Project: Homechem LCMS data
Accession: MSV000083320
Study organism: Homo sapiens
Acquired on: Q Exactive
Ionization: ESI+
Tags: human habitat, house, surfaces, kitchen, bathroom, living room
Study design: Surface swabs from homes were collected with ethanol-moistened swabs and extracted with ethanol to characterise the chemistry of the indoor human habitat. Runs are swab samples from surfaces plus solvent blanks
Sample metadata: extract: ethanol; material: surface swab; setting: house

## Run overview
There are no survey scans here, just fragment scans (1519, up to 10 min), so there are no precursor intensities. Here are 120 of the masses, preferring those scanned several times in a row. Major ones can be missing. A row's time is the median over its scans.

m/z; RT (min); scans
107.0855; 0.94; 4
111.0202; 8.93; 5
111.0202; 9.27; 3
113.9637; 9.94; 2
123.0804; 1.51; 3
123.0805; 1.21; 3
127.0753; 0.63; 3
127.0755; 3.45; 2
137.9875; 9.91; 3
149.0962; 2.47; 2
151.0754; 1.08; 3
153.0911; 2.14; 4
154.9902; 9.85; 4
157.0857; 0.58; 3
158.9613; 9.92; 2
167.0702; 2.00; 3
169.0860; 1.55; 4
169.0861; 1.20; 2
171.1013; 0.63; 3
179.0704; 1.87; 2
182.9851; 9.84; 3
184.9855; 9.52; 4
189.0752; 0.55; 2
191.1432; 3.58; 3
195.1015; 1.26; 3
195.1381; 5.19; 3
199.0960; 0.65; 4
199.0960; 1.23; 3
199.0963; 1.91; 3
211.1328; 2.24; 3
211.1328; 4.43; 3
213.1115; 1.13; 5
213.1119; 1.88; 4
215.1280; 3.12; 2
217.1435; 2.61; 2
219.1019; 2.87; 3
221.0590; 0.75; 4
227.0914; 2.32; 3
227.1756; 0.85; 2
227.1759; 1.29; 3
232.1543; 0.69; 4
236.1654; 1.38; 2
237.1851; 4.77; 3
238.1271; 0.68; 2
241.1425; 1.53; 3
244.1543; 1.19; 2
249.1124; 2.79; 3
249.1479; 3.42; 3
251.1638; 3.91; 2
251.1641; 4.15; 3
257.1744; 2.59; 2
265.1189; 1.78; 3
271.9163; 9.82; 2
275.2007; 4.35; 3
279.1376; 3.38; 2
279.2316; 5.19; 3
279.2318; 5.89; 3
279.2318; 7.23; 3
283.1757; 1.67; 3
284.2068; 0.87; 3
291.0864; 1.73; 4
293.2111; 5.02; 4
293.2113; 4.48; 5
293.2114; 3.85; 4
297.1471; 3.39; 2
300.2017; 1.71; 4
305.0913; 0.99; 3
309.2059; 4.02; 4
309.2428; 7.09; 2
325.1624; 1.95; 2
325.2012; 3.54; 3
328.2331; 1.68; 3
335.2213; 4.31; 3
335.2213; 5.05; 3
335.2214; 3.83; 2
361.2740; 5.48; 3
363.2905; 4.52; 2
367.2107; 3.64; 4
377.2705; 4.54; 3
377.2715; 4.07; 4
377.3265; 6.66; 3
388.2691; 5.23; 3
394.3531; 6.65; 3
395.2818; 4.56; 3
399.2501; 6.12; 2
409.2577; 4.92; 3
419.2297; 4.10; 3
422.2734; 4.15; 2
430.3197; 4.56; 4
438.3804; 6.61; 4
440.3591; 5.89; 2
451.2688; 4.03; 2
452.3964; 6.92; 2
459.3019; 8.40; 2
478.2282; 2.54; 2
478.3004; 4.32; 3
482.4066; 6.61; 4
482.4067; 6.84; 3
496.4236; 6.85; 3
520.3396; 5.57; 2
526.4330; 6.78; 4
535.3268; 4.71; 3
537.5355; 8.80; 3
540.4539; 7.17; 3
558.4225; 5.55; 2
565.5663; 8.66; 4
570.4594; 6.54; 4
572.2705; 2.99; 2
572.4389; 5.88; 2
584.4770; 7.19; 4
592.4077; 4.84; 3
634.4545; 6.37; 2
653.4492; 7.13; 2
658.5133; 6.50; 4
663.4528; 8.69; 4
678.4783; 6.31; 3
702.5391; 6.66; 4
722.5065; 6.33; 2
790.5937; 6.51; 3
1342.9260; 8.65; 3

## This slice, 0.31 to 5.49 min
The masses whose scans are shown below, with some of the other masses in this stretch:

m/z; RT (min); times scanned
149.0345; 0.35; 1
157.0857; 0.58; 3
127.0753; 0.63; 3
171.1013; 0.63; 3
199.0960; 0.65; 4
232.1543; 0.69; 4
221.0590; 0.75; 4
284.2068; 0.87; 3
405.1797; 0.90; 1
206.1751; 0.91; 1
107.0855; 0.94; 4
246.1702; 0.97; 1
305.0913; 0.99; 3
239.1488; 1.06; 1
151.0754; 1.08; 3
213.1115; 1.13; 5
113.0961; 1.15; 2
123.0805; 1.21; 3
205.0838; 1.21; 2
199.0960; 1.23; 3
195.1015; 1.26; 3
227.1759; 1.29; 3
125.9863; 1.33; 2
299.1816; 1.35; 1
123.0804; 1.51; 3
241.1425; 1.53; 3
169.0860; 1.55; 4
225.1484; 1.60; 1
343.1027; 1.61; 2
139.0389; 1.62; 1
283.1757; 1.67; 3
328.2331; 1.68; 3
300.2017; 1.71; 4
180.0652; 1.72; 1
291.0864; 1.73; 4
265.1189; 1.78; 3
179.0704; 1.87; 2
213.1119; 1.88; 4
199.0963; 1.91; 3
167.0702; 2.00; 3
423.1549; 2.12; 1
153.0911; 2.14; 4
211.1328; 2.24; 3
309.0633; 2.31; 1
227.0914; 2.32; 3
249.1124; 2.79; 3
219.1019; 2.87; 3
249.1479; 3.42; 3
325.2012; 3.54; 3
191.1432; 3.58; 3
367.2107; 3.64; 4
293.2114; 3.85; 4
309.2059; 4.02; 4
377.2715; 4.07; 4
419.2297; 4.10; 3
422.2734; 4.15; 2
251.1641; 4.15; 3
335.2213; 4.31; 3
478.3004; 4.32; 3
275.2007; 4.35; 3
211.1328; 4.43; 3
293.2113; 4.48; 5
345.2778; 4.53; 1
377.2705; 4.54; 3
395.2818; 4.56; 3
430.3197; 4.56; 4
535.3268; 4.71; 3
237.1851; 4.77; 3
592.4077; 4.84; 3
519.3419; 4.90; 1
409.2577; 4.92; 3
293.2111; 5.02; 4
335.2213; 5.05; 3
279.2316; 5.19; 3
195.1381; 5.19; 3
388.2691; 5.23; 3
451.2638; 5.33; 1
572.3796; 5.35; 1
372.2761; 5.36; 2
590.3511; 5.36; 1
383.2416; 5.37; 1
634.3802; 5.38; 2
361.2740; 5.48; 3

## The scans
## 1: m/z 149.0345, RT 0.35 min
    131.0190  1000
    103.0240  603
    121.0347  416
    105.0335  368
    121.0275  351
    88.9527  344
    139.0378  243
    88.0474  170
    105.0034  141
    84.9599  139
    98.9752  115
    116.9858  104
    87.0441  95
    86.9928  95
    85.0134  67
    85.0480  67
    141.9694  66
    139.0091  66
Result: Small ions: 87.0441 C4H7O2+.

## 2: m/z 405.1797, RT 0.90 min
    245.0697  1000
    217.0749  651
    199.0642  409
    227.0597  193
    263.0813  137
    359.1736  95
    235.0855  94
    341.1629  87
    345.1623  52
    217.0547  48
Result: Tentative formulas, best first: C15H35O8P2+, score 0.33; C16H29N4O6S+, score 0.10.

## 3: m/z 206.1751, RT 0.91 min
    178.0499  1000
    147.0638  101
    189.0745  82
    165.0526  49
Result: Tentative composition C10H24NO3+. A better scan would help confirm this. Much of the strong signal is not assigned to this ion.

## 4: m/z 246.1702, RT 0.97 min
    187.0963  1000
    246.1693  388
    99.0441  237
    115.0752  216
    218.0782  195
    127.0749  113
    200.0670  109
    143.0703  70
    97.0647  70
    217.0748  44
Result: C12H24NO4+; most likely C12H24NO4 as [M]+. No structure assigned. Confidence 0.90. Class: Organonitrogen compounds.
Peak assignments:
  246.1693: precursor
  187.0963: C9H15O4+ (loss of C3H9N)
  143.0703: C7H11O3+ (loss of C5H13NO)
  127.0749: C7H11O2+ (loss of C5H13NO2)
  115.0752: C6H11O2+ (loss of C6H13NO2)
  99.0441: C5H7O2+ (loss of C7H17NO2)
  97.0647: C6H9O+ (loss of C6H15NO3)

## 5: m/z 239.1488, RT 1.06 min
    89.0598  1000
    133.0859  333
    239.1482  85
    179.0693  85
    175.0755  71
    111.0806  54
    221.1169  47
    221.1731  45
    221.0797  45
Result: Tentatively pentaethylene glycol, OCCOCCOCCOCCOCCO (C10H22O6, [M+H]+). Confidence 0.52.
Chance of each structure for C10H22O6 [M+H]+:
  pentaethylene glycol, OCCOCCOCCOCCOCCO 0.52
  4-[2-[2-(2-hydroxyethoxy)ethoxy]ethoxy]butane-1,3-diol, OCCOCCOCCOCC(O)CCO 0.03
  something else 0.45
Peak assignments:
  239.1482: precursor
  133.0859: C6H13O3+ (loss of C4H10O3)
  111.0806: C7H11O+
  89.0598: C4H9O2+ (loss of C6H14O4)

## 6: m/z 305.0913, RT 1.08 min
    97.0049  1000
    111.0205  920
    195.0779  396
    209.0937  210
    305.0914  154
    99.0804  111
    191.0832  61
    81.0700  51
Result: Tentative composition C9H23O7P2+. Confidence 0.89. Class: Organic phosphonic acids and derivatives.
Peak assignments:
  305.0914: precursor
  209.0937: C8H18O4P+ (loss of CH5O3P)
  195.0779: C7H16O4P+ (loss of C2H7O3P)
  191.0832: C8H16O3P+
  111.0205: C2H8O3P+ (loss of C7H15O4P)
  99.0804: C6H11O+
  97.0049: CH6O3P+
  81.0700: C6H9+

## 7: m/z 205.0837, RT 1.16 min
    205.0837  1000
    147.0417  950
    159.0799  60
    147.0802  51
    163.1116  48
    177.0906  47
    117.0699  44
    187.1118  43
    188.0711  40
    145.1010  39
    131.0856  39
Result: Tentative composition C10H14NaO3+. Confidence 0.73.
Chance of each structure for C10H14O3 [M+Na]+:
  2,2,6-trimethyl-7,7a-dihydro-3aH-1,3-benzodioxol-4-one, CC1=CC(=O)C2OC(C)(C)OC2C1 0.09
  2,2-dimethyl-4,4a,8,8a-tetrahydro-1,3-benzodioxin-5-one, CC1(C)OCC2C(=O)C=CCC2O1 0.07
  5-[(4S)-2,2-dimethyl-1,3-dioxolan-4-yl]penta-2,4-dienal, CC1(C)OCC(C=CC=CC=O)O1 0.06
  2,2,3a-trimethyl-4,7a-dihydro-1,3-benzodioxol-5-one, CC1(C)OC2C=CC(=O)CC2(C)O1 0.04
  2,2,7a-trimethyl-3a,4-dihydro-1,3-benzodioxol-5-one, CC1(C)OC2CC(=O)C=CC2(C)O1 0.03
  something else 0.71
Peak assignments:
  205.0837: precursor
  147.0802: C10H11O+
  147.0417: C7H8NaO2+ (loss of C3H6O)
  131.0856: C10H11+
  117.0699: C9H9+

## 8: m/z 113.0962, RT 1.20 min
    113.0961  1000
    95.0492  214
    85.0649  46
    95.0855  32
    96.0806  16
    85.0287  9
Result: C7H13O+; most likely C7H12O as [M+H]+. No structure assigned.

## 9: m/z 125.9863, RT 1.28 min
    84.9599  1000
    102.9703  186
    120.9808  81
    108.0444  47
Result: Reads as calcium adduct ion (CaC3H4NO2+). Confidence 0.65.

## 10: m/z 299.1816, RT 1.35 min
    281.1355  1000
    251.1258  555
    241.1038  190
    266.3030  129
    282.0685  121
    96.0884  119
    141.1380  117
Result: Tentative composition C11H27N2O7+. Another ion of the same compound would help confirm this.

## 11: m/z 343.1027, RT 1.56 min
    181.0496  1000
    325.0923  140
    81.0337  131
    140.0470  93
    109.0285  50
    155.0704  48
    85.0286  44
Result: [M+H-H2O]+ of C15H20O10; a weak lead is COc1cc(C(=O)OCC2OC(O)C(O)C(O)C2O)cc(OC)c1O or something close to it. Confidence 0.59. Class: Tannins.
Peak assignments:
  325.0923: C15H17O8+ (loss of H2O)
  181.0496: C9H9O4+ (loss of C6H10O5)
  155.0704: C8H11O3+ (loss of C7H8O6)
  109.0285: C6H5O2+
  85.0286: C4H5O2+
  81.0337: C5H5O+

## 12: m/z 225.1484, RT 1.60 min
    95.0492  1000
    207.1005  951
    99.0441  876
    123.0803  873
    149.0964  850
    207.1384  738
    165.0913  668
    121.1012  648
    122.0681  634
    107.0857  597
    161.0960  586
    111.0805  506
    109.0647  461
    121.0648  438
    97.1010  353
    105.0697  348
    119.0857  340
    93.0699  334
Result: C13H21O3+; most likely C13H20O3 as [M+H]+. No structure assigned. Confidence 0.87.
Peak assignments:
  207.1384: C13H19O2+ (loss of H2O)
  165.0913: C10H13O2+ (loss of C3H8O)
  161.0960: C11H13O+
  149.0964: C10H13O+ (loss of C3H8O2)
  123.0803: C8H11O+ (loss of C5H10O2)
  121.1012: C9H13+ (loss of C4H8O3)
  121.0648: C8H9O+ (loss of C5H12O2)
  119.0857: C9H11+ (loss of C4H10O3)
  111.0805: C7H11O+ (loss of C6H10O2)
  109.0647: C7H9O+ (loss of C6H12O2)
  107.0857: C8H11+ (loss of C5H10O3)
  105.0697: C8H9+ (loss of C5H12O3)
  99.0441: C5H7O2+ (loss of C8H14O)
  97.1010: C7H13+ (loss of C6H8O3)
  95.0492: C6H7O+ (loss of C7H14O2)
  93.0699: C7H9+ (loss of C6H12O3)

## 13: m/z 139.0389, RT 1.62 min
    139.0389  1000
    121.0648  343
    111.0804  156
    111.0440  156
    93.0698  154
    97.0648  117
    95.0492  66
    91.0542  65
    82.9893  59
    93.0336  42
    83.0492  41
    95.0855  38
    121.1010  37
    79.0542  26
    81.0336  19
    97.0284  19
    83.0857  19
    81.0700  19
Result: The ion is C7H7O3+.

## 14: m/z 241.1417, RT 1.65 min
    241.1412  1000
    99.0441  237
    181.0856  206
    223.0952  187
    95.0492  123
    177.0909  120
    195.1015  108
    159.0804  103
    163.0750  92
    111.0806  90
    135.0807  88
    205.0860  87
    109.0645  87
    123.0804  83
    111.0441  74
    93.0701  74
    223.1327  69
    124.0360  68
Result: Small ions: 135.0807 C9H11O+, 123.0804 C8H11O+, 111.0806 C7H11O+, 111.0441 C6H7O2+, 99.0441 C5H7O2+, 95.0492 C6H7O+, 93.0701 C7H9+.

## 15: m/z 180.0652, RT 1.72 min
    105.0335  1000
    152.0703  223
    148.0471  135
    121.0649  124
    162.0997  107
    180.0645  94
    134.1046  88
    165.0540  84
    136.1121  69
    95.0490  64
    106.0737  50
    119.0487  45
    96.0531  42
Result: Tentatively Hippuric acid, O=C(O)CNC(=O)c1ccccc1 (C9H9NO3, [M+H]+). Confidence 0.67. Class: Benzene and substituted derivatives.
Chance of each structure for C9H9NO3 [M+H]+:
  Hippuric acid, O=C(O)CNC(=O)c1ccccc1 0.67
  something else 0.33
Peak assignments:
  180.0645: precursor
  152.0703: C8H10NO2+ (loss of CO)
  121.0649: C8H9O+ (loss of CHNO2)
  119.0487: C8H7O+ (loss of CH3NO2)
  105.0335: C7H5O+ (loss of C2H5NO2)
  95.0490: C6H7O+ (loss of C3H3NO2)

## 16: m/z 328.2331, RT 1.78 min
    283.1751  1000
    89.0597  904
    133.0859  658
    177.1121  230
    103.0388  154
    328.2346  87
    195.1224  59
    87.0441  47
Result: Tentatively CCOCCOCCOCCOCCOCCOCCO (C14H30O7, [M+NH4]+). Confidence 0.63. Class: Organooxygen compounds.
Chance of each structure for C14H30O7 [M+NH4]+:
  CCOCCOCCOCCOCCOCCOCCO 0.63
  something else 0.37
Peak assignments:
  328.2346: precursor
  283.1751: C12H27O7+ (loss of C2H7N)
  195.1224: C8H19O5+ (loss of C6H15NO2)
  177.1121: C8H17O4+
  133.0859: C6H13O3+
  103.0388: C4H7O3+
  89.0597: C4H9O2+
  87.0441: C4H7O2+

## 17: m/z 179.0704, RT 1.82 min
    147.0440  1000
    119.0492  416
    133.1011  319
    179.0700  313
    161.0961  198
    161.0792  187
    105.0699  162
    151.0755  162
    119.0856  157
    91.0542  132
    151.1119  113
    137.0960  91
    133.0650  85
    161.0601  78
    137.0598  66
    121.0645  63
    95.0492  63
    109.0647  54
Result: [M+H]+ of C10H10O3; a weak lead is Methyl 4-hydroxycinnamate, COC(=O)C=Cc1ccc(O)cc1 or something close to it. Confidence 0.54.
Chance of each structure for C10H10O3 [M+H]+:
  Methyl 4-hydroxycinnamate, COC(=O)C=Cc1ccc(O)cc1 0.34
  Coniferyl aldehyde, COc1cc(C=CC=O)ccc1O 0.07
  something else 0.59
Peak assignments:
  179.0700: precursor
  161.0601: C10H9O2+ (loss of H2O)
  151.0755: C9H11O2+ (loss of CO)
  147.0440: C9H7O2+ (loss of CH4O)
  137.0598: C8H9O2+ (loss of C2H2O)
  133.0650: C9H9O+ (loss of CH2O2)
  121.0645: C8H9O+ (loss of C2H2O2)
  119.0492: C8H7O+ (loss of C2H4O2)
  109.0647: C7H9O+ (loss of C3H2O2)
  105.0699: C8H9+ (loss of C2H2O3)
  95.0492: C6H7O+ (loss of C4H4O2)
  91.0542: C7H7+ (loss of C3H4O3)

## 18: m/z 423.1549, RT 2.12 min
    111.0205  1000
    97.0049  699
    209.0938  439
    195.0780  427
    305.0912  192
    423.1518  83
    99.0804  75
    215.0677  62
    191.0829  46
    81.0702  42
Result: Tentative formulas, best first: C19H29NaO7P+, score 0.24. Small ions: 99.0804 C6H11O+.

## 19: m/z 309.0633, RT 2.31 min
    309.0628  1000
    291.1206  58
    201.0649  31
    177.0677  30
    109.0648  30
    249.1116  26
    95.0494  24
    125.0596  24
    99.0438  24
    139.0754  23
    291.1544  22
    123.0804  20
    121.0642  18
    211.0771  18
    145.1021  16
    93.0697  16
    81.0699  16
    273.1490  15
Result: The ion is C9H20NaO6P2+. Another ion of the same compound would help confirm this. Confidence 0.93.
Peak assignments:
  309.0628: precursor
  201.0649: C7H15NaO3P+ (loss of C2H5O3P)
  177.0677: C7H14O3P+ (loss of C2H6NaO3P)
  139.0754: C8H11O2+
  125.0596: C7H9O2+
  123.0804: C8H11O+
  121.0642: C8H9O+
  109.0648: C7H9O+
  99.0438: C5H7O2+
  95.0494: C6H7O+
  93.0697: C7H9+
  81.0699: C6H9+

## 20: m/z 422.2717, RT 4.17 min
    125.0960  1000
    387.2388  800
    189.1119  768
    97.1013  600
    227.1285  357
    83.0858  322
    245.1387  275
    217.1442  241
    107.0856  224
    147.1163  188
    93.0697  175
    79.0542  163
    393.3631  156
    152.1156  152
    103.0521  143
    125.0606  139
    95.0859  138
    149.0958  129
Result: Small ions: 147.1163 C11H15+, 125.0960 C8H13O+, 107.0856 C8H11+, 97.1013 C7H13+, 95.0859 C7H11+, 93.0697 C7H9+, 83.0858 C6H11+, 79.0542 C6H7+.

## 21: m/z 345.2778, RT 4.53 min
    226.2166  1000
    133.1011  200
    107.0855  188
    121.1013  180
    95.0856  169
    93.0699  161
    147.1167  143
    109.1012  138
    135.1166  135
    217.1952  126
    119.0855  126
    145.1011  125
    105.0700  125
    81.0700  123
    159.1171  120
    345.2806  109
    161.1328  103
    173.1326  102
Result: The ion is C23H37O2+. Confidence 0.94.
Peak assignments:
  345.2806: precursor
  217.1952: C16H25+ (loss of C7H12O2)
  173.1326: C13H17+ (loss of C10H20O2)
  161.1328: C12H17+ (loss of C11H20O2)
  159.1171: C12H15+ (loss of C11H22O2)
  147.1167: C11H15+ (loss of C12H22O2)
  145.1011: C11H13+
  135.1166: C10H15+
  133.1011: C10H13+
  121.1013: C9H13+
  119.0855: C9H11+
  109.1012: C8H13+
  107.0855: C8H11+
  105.0700: C8H9+
  95.0856: C7H11+
  93.0699: C7H9+
  81.0700: C6H9+

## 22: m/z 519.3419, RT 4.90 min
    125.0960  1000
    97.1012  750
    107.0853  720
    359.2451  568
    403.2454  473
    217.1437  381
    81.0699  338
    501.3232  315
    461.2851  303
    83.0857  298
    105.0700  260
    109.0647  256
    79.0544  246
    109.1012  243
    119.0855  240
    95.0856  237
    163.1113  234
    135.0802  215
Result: Tentative formulas, best first: C29H47N2O6+, score 0.17. Small ions: 125.0960 C8H13O+, 119.0855 C9H11+, 109.1012 C8H13+, 109.0647 C7H9O+, 107.0853 C8H11+, 105.0700 C8H9+, 97.1012 C7H13+, 95.0856 C7H11+, 83.0857 C6H11+, 81.0699 C6H9+, 79.0544 C6H7+.

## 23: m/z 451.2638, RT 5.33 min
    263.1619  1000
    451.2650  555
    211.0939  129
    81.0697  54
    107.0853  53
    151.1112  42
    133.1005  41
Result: Small ions: 107.0853 C8H11+, 81.0697 C6H9+.

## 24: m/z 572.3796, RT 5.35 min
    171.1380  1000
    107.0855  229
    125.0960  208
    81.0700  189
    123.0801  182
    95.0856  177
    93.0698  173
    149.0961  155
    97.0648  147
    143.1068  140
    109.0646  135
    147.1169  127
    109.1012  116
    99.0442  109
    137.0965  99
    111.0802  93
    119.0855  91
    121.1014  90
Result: C30H54NO9+; most likely C30H50O9 as [M+NH4]+. No structure assigned. Confidence 0.75.
Peak assignments:
  171.1380: C10H19O2+
  149.0961: C10H13O+
  147.1169: C11H15+
  143.1068: C8H15O2+
  137.0965: C9H13O+
  125.0960: C8H13O+
  123.0801: C8H11O+
  121.1014: C9H13+
  119.0855: C9H11+
  111.0802: C7H11O+
  109.1012: C8H13+
  109.0646: C7H9O+
  107.0855: C8H11+
  99.0442: C5H7O2+
  97.0648: C6H9O+
  95.0856: C7H11+
  93.0698: C7H9+
  81.0700: C6H9+

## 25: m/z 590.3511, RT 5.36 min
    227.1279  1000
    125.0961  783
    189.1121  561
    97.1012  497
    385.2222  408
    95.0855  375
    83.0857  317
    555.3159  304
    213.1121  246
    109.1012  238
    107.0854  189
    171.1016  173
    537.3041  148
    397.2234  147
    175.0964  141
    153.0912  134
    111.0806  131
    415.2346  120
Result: Tentative formulas, best first: C29H52NO11+, score 0.18. Neutral losses: H2O + NH3 to 555.3159. Small ions: 171.1016 C9H15O3+, 125.0961 C8H13O+, 111.0806 C7H11O+, 109.1012 C8H13+, 107.0854 C8H11+, 97.1012 C7H13+, 95.0855 C7H11+, 83.0857 C6H11+.

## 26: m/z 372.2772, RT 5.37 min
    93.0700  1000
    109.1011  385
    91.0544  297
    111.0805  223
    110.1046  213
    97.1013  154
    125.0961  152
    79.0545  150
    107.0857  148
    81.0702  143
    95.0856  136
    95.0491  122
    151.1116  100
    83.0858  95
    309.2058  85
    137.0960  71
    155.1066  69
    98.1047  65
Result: Small ions: 155.1066 C9H15O2+, 151.1116 C10H15O+, 137.0960 C9H13O+, 125.0961 C8H13O+, 111.0805 C7H11O+, 109.1011 C8H13+, 107.0857 C8H11+, 97.1013 C7H13+, 95.0856 C7H11+, 95.0491 C6H7O+, 93.0700 C7H9+, 91.0544 C7H7+, 83.0858 C6H11+, 81.0702 C6H9+, 79.0545 C6H7+. Often a marker: 91.0544 (benzyl or tropylium); isomers are possible.

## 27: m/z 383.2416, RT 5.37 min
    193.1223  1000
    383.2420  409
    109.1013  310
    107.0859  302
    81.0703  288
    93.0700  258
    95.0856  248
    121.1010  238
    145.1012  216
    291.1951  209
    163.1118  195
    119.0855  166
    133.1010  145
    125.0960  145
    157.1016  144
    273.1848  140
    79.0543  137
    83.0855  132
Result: Tentative composition C21H35O6+. Another ion of the same compound would help confirm this. Confidence 0.72.
Peak assignments:
  383.2420: precursor
  291.1951: C18H27O3+ (loss of C3H8O3)
  273.1848: C18H25O2+
  193.1223: C12H17O2+ (loss of C9H18O4)
  163.1118: C11H15O+
  157.1016: C12H13+
  145.1012: C11H13+
  133.1010: C10H13+
  125.0960: C8H13O+
  121.1010: C9H13+
  119.0855: C9H11+
  109.1013: C8H13+
  107.0859: C8H11+
  95.0856: C7H11+
  93.0700: C7H9+
  83.0855: C6H11+
  81.0703: C6H9+
  79.0543: C6H7+

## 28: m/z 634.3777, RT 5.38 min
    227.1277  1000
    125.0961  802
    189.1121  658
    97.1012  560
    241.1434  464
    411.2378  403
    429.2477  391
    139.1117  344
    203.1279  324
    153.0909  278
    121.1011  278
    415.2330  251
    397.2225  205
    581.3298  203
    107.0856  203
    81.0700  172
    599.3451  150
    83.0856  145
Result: Tentative composition C31H56NO12+.
Peak assignments:
  599.3451: C31H51O11+ (loss of H2O + NH3)
  581.3298: C31H49O10+ (loss of 2 H2O + NH3)
  429.2477: C22H37O8+
  415.2330: C21H35O8+
  411.2378: C22H35O7+
  397.2225: C21H33O7+
  241.1434: C13H21O4+
  227.1277: C12H19O4+
  203.1279: C10H19O4+
  189.1121: C9H17O4+
  153.0909: C9H13O2+
  139.1117: C9H15O+
  125.0961: C8H13O+
  121.1011: C9H13+
  107.0856: C8H11+
  97.1012: C7H13+
  83.0856: C6H11+
  81.0700: C6H9+

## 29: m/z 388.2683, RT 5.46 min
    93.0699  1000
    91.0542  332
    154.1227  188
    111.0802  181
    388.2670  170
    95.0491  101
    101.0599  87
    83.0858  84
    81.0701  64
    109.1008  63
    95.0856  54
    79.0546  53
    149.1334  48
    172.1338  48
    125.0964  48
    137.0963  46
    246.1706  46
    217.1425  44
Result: The ion is C20H38NO6+. A better scan would help confirm this. Confidence 0.90.
Peak assignments:
  388.2670: precursor
  246.1706: C12H24NO4+ (loss of C8H14O2)
  217.1425: C11H21O4+ (loss of C9H17NO2)
  172.1338: C9H18NO2+
  154.1227: C9H16NO+
  149.1334: C11H17+
  137.0963: C9H13O+
  125.0964: C8H13O+
  111.0802: C7H11O+
  109.1008: C8H13+
  101.0599: C5H9O2+
  95.0856: C7H11+
  95.0491: C6H7O+
  93.0699: C7H9+
  91.0542: C7H7+
  83.0858: C6H11+
  81.0701: C6H9+
  79.0546: C6H7+

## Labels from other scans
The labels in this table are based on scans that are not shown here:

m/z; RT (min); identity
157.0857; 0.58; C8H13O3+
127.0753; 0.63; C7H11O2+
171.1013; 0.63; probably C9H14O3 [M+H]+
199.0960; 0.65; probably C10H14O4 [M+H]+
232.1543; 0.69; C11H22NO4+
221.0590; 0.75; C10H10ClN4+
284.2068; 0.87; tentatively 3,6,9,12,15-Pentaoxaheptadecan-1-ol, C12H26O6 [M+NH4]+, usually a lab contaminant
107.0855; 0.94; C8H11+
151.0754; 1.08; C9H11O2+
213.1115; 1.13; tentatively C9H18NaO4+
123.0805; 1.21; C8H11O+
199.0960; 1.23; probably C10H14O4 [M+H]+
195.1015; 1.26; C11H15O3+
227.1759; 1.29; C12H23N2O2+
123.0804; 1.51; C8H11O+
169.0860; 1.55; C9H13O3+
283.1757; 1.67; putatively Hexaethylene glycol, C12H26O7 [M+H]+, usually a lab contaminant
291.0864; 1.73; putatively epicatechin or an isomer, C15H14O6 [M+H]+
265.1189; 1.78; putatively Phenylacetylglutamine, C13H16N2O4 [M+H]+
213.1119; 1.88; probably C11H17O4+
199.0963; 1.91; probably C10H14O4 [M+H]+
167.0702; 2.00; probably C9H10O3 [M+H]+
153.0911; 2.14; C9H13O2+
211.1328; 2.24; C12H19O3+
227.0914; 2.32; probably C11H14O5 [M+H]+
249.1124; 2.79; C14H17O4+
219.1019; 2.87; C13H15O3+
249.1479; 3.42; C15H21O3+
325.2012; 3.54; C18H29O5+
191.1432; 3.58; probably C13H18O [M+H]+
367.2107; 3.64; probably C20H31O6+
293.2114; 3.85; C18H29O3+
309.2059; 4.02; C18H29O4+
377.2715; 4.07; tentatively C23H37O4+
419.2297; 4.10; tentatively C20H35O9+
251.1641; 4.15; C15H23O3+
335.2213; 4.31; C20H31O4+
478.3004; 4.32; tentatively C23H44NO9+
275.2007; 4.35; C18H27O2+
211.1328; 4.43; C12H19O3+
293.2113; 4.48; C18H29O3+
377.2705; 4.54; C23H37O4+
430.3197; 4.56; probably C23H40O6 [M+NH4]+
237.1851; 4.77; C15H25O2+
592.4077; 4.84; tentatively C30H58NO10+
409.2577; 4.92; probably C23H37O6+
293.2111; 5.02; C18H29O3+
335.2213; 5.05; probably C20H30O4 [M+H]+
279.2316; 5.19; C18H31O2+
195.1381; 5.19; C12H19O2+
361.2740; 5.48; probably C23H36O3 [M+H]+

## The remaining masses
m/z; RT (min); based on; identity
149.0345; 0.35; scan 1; unlabelled
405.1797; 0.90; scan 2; unlabelled
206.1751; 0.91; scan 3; tentatively C10H24NO3+ (the spectrum may be mixed)
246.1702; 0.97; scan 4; probably C12H24NO4 [M]+
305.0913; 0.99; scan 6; tentatively C9H23O7P2+
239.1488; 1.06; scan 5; tentatively pentaethylene glycol, C10H22O6 [M+H]+, usually a lab contaminant
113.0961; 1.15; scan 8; probably C7H12O [M+H]+
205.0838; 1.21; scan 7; tentatively C10H14NaO3+
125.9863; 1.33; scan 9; probably a calcium adduct ion
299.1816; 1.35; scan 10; tentatively C11H27N2O7+
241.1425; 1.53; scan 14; unlabelled
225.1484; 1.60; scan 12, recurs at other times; probably C13H20O3 [M+H]+ (perhaps background, or a peak's tail)
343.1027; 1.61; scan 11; tentatively COc1cc(C(=O)OCC2OC(O)C(O)C(O)C2O)cc(OC)c1O or an isomer, C15H20O10 [M+H-H2O]+
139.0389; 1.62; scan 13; probably C7H7O3+
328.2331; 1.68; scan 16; tentatively CCOCCOCCOCCOCCOCCOCCO, C14H30O7 [M+NH4]+, usually a lab contaminant
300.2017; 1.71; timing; probably [M+NH4]+ of the molecule that gives 283.1757 (putatively Hexaethylene glycol), usually a lab contaminant
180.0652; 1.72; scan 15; tentatively Hippuric acid, C9H9NO3 [M+H]+
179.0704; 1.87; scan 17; tentatively Methyl 4-hydroxycinnamate or an isomer, C10H10O3 [M+H]+
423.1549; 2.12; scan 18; unlabelled
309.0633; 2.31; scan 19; probably C9H20NaO6P2+
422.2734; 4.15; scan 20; unlabelled
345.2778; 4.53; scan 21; C23H37O2+
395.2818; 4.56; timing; probably [M+H-H2O]+ of the molecule that gives 430.3197 (C23H40O6)
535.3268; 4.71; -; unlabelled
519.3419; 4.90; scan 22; unlabelled
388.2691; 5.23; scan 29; probably C20H38NO6+
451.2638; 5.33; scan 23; unlabelled
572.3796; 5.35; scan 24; probably C30H50O9 [M+NH4]+
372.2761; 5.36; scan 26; unlabelled
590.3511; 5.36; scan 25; unlabelled
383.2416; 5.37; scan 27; tentatively C21H35O6+
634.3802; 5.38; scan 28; tentatively C31H56NO12+

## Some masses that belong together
- At 1.67 min, 2 masses probably come from one molecule, putatively Hexaethylene glycol (C12H26O7), usually a lab contaminant: 283.1757 [M+H]+ and 300.2017 [M+NH4]+.
- At 4.56 min, 2 masses probably come from one molecule, C23H40O6: 430.3197 [M+NH4]+ and 395.2818 [M+H-H2O]+.